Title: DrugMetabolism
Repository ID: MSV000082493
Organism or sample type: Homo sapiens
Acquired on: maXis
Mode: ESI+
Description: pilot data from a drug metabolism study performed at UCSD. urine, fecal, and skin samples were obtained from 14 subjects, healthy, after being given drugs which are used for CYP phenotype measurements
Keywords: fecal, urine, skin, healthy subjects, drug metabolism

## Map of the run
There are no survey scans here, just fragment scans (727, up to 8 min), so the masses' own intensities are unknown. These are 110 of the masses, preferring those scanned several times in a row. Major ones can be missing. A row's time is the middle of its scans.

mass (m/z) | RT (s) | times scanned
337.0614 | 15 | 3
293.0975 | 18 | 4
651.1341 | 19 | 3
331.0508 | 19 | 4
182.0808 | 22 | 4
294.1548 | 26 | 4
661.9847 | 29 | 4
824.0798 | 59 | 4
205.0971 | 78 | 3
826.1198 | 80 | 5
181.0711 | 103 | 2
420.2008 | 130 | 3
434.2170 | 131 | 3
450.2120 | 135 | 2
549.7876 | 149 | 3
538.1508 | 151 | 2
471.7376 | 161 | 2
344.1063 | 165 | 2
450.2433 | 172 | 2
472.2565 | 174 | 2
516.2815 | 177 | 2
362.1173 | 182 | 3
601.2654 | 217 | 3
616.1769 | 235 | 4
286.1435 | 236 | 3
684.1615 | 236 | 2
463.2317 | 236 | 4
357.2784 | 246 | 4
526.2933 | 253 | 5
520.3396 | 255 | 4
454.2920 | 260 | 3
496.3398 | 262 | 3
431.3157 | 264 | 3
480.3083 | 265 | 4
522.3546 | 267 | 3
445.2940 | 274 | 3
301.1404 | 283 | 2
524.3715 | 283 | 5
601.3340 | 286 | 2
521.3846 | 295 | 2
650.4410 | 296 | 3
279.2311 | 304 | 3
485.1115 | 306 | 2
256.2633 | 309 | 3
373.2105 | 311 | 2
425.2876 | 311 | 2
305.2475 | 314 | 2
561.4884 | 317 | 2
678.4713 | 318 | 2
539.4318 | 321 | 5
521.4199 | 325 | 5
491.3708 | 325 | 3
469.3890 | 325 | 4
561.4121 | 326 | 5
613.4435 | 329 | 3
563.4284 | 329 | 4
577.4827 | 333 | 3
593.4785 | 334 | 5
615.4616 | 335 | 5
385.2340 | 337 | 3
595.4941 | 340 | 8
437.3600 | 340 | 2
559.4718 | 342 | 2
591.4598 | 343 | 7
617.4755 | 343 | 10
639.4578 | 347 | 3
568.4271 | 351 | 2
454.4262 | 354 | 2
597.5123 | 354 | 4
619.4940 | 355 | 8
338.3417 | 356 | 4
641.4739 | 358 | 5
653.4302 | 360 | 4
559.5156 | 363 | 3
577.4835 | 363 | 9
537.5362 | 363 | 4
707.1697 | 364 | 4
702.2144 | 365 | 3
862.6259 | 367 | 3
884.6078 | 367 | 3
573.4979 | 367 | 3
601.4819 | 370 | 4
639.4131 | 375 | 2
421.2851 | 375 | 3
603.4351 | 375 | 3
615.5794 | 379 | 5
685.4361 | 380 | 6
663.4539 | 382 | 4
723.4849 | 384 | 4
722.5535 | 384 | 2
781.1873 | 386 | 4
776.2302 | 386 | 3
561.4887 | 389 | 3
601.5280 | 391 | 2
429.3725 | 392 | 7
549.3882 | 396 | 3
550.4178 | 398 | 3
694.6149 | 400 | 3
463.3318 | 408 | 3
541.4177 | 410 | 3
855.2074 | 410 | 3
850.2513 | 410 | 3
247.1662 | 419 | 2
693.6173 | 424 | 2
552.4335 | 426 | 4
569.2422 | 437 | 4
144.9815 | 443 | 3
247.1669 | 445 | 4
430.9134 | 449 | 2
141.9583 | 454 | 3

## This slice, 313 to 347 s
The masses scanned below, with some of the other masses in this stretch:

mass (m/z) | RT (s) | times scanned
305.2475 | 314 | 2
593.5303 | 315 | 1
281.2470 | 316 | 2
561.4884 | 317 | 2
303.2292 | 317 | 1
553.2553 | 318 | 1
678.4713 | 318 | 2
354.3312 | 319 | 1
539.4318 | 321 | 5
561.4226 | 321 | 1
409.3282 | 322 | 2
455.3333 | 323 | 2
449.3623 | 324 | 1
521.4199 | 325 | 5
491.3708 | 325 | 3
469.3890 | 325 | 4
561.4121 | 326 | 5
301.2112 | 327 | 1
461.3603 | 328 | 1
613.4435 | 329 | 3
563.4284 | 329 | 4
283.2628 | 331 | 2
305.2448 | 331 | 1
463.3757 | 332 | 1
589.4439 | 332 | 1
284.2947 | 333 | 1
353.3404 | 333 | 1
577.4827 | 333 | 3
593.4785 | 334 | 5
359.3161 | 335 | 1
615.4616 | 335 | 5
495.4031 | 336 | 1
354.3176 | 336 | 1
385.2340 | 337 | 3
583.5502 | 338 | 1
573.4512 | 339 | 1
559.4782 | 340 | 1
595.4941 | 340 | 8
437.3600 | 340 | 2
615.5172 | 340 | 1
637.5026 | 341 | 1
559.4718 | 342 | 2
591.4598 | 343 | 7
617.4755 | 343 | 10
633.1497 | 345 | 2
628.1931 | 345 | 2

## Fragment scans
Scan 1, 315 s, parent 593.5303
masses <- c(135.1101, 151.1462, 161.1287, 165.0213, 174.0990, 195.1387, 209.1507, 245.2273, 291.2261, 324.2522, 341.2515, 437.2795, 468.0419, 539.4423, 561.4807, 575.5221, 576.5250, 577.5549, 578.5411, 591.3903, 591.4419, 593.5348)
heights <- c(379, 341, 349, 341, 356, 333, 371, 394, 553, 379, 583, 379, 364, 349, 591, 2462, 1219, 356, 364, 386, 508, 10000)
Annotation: Mass differences fit H2O to 575.5221. Low-mass fragments fit 161.1287 C7H17N2O2+.

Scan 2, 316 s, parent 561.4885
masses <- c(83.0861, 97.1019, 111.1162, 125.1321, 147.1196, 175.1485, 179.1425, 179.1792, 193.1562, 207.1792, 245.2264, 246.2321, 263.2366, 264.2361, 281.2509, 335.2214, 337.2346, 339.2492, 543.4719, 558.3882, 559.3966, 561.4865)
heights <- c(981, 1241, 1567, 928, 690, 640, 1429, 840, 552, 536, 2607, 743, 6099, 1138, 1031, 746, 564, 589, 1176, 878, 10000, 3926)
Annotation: Composition C36H65O4+; not identified further. A better scan would help confirm this.

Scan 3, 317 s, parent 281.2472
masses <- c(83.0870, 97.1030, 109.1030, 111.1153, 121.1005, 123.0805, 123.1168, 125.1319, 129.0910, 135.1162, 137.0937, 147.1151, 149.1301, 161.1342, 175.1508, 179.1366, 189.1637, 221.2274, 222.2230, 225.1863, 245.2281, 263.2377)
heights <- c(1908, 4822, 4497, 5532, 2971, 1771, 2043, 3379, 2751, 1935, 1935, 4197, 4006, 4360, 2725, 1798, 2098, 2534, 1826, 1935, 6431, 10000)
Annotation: Composition C18H33O2+; not identified further. A better scan would help confirm this. Some main peaks are unassigned, so the spectrum may be mixed.

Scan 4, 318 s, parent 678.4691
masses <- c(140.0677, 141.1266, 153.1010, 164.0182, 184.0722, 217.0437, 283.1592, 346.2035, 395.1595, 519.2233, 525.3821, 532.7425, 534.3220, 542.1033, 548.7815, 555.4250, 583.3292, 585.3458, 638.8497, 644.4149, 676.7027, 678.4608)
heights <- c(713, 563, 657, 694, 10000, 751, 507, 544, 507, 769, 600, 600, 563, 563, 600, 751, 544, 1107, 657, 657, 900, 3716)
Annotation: Tentative composition C35H69NO9P+.
Fragment ions:
- 141.1266: C9H17O+
- 164.0182: C4H6NO6+

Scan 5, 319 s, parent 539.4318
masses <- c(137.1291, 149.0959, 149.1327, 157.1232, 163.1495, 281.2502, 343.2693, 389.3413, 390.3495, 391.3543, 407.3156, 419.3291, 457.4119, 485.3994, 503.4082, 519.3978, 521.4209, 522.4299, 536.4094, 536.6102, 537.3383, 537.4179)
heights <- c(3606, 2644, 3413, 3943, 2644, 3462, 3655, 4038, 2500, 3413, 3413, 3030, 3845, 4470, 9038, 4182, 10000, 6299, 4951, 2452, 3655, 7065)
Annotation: Tentative composition C32H59O6+. A better scan would help confirm this.

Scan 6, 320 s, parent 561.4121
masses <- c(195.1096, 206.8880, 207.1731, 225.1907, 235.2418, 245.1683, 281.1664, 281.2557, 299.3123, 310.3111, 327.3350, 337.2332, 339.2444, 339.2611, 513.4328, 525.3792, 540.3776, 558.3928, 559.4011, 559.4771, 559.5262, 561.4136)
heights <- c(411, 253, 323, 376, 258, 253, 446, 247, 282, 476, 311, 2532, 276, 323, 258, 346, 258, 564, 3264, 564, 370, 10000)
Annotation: Tentative composition C32H58NaO6+. A better scan would help confirm this.

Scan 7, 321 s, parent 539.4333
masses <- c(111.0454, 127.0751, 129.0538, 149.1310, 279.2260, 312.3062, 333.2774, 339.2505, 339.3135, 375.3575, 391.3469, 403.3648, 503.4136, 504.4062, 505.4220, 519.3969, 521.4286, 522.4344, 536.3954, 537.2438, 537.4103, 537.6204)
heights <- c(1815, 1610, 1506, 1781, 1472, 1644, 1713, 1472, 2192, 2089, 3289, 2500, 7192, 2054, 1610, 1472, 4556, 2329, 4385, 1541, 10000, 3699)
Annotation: Tentative composition C32H59O6+. A better scan would help confirm this. Some main peaks are unassigned, so the spectrum may be mixed.

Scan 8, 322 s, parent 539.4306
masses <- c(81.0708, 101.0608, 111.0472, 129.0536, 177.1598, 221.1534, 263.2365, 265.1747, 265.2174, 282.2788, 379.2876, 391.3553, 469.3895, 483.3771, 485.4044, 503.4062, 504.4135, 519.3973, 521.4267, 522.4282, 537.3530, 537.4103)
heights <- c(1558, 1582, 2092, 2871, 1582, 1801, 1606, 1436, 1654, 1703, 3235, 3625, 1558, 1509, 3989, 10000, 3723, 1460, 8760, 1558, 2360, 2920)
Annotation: Tentative composition C32H59O6+.

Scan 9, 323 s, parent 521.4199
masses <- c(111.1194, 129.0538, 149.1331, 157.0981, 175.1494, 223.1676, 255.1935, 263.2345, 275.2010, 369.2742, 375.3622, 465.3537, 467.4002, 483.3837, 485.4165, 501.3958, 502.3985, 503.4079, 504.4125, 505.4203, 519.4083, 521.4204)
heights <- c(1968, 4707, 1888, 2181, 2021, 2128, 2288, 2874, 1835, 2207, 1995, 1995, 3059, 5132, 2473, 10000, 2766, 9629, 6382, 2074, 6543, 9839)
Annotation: Tentative composition C32H57O5+.

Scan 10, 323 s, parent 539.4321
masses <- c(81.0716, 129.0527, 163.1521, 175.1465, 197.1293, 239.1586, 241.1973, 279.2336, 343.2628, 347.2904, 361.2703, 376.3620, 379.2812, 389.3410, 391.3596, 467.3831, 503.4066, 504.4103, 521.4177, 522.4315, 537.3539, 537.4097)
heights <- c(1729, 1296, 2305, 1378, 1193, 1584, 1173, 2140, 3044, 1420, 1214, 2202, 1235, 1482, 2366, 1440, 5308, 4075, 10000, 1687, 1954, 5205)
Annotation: Tentative composition C32H59O6+. A better scan would help confirm this.

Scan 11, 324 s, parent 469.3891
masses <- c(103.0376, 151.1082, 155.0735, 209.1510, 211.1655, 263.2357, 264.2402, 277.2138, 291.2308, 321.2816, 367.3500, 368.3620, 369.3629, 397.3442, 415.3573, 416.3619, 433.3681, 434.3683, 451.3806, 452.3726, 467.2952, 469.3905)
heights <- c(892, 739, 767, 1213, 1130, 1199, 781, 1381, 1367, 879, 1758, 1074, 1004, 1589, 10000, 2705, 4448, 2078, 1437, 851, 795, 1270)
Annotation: Tentative composition C28H53O5+. A better scan would help confirm this.

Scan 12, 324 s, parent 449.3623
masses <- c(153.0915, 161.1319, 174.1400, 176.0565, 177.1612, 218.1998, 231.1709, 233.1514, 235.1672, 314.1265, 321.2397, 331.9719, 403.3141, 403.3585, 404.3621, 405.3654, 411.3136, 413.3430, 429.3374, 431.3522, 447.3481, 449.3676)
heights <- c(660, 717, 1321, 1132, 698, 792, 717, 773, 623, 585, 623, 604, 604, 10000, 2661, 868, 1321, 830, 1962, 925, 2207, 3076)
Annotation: Composition C28H49O4+; not identified further.
Possible structures for C28H48O4 [M+H]+ (probability):
- Typhasterol, CC(C)C(C)C(O)C(O)C(C)C1CCC2C3CC(=O)C4CC(O)CCC4(C)C3CCC12C 0.07
- O=C(O)C1(CCCCCCC=CCCCCCCC2(C(=O)O)CCCCC2)CCCCC1 0.04
- O=C(O)C1(CCCCCCC=CCCCCCCCCC2(C(=O)O)CCCC2)CCCC1 0.03
- other 0.86
Fragment ions:
- 153.0915: C9H13O2+
- 161.1319: C12H17+
- 174.1400: C13H18+•
- 403.3585: C27H47O2+
- 413.3430: C28H45O2+
- 431.3522: C28H47O3+
- 449.3676: precursor

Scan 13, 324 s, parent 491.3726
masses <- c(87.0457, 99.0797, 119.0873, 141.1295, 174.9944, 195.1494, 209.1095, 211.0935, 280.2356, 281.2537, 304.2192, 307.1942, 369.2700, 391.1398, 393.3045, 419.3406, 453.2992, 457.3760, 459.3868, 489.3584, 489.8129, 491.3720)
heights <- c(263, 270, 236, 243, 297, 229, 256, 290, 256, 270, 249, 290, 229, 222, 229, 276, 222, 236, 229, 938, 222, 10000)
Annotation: Tentative composition C30H51O5+.

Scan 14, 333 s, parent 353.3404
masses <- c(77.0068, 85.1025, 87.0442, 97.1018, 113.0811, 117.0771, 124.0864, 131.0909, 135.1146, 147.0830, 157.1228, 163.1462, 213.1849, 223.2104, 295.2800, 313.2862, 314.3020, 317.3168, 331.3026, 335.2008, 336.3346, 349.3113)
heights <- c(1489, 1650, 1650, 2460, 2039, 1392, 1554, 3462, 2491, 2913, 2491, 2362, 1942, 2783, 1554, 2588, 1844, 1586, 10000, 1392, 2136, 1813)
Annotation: Low-mass fragments fit 157.1228 C9H17O2+, 124.0864 C6H10N3+, 97.1018 C7H13+, 87.0442 C4H7O2+.

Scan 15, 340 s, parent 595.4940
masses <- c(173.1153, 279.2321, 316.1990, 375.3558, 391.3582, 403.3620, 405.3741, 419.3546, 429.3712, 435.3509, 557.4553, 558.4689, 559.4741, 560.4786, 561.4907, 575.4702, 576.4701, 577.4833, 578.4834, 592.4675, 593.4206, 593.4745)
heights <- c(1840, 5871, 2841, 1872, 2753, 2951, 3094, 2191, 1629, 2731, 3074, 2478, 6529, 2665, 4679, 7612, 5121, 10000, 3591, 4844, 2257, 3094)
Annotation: Tentative composition C36H67O6+. A better scan would help confirm this.

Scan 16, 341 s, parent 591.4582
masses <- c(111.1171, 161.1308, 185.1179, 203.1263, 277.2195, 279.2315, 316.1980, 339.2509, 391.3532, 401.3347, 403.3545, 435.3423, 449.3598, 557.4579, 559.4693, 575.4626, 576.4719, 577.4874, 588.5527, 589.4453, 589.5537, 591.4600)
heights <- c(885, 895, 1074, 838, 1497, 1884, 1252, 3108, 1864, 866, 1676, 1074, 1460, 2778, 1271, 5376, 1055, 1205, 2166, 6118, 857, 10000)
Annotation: Tentative composition C36H63O6+. A better scan would help confirm this.

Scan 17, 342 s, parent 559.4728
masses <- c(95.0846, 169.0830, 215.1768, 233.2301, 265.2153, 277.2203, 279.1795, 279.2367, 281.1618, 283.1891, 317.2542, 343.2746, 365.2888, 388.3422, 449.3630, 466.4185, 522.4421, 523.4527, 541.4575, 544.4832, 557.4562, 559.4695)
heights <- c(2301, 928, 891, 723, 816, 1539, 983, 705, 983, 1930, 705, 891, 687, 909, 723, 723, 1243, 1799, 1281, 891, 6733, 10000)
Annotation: Tentative composition C36H63O4+.

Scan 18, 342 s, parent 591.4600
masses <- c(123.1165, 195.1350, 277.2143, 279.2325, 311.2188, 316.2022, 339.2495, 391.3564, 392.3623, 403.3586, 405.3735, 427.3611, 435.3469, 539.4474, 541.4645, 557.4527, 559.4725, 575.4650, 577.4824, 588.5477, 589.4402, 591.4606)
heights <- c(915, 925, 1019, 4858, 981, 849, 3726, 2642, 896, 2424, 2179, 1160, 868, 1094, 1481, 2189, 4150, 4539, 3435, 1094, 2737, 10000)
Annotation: Tentative composition C36H63O6+. A better scan would help confirm this.

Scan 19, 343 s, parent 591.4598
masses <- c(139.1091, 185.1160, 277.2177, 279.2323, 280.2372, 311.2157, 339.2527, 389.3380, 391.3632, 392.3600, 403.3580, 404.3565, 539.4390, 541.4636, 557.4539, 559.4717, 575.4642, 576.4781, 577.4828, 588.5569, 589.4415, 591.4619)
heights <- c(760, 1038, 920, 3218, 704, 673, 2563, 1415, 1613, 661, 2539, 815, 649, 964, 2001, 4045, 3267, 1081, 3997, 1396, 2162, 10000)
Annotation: Tentative composition C36H63O6+. A better scan would help confirm this.

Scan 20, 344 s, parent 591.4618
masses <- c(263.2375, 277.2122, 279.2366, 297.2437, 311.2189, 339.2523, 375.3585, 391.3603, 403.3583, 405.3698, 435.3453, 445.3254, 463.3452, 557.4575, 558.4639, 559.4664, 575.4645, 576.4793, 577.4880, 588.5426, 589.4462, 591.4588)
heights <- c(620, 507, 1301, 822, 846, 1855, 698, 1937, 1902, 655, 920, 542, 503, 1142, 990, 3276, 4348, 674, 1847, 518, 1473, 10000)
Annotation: Tentative composition C36H63O6+. A better scan would help confirm this.

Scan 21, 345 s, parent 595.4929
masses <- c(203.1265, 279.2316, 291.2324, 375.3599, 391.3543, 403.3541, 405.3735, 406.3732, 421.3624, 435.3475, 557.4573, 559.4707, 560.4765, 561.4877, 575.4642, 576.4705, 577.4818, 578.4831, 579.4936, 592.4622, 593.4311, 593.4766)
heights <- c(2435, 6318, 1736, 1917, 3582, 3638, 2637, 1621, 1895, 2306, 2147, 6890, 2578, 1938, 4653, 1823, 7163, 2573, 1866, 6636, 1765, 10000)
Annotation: Tentative composition C36H67O6+.

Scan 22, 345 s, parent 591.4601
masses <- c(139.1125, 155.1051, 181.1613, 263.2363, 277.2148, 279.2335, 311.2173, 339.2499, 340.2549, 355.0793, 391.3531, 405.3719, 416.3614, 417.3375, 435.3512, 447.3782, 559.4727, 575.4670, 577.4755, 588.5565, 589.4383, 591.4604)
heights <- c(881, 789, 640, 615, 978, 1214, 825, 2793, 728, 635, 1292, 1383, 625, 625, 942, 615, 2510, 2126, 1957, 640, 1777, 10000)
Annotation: Tentative composition C36H63O6+. A better scan would help confirm this.

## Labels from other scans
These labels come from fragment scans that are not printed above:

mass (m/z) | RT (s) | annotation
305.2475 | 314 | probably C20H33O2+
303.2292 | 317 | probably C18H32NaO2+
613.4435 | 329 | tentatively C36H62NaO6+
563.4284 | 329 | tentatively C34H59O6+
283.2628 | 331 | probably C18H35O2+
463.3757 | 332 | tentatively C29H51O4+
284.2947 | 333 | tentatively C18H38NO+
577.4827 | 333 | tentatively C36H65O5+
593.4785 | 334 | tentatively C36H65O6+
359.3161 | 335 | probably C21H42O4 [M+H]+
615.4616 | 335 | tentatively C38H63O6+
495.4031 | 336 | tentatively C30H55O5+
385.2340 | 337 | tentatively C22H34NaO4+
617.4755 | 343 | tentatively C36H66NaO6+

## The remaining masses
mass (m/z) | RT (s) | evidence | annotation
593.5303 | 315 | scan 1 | no label
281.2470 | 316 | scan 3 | probably C18H33O2+ (the spectrum may be mixed)
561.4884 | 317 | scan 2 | probably C36H65O4+
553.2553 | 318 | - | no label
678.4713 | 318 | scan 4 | tentatively C35H69NO9P+
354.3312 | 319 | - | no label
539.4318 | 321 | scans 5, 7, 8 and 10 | tentatively C32H59O6+
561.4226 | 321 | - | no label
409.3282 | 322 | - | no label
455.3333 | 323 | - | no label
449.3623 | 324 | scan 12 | C28H49O4+
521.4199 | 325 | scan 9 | tentatively C32H57O5+
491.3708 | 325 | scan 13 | tentatively C30H51O5+
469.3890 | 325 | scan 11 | tentatively C28H53O5+
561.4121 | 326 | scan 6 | tentatively C32H58NaO6+
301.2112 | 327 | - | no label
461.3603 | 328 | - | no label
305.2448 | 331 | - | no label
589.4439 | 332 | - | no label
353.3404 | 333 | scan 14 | no label
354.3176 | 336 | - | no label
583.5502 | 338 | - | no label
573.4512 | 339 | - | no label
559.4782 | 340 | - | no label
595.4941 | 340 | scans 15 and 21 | tentatively C36H67O6+
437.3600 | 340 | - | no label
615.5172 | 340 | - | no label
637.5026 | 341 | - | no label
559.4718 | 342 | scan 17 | tentatively C36H63O4+
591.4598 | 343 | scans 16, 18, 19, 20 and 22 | tentatively C36H63O6+
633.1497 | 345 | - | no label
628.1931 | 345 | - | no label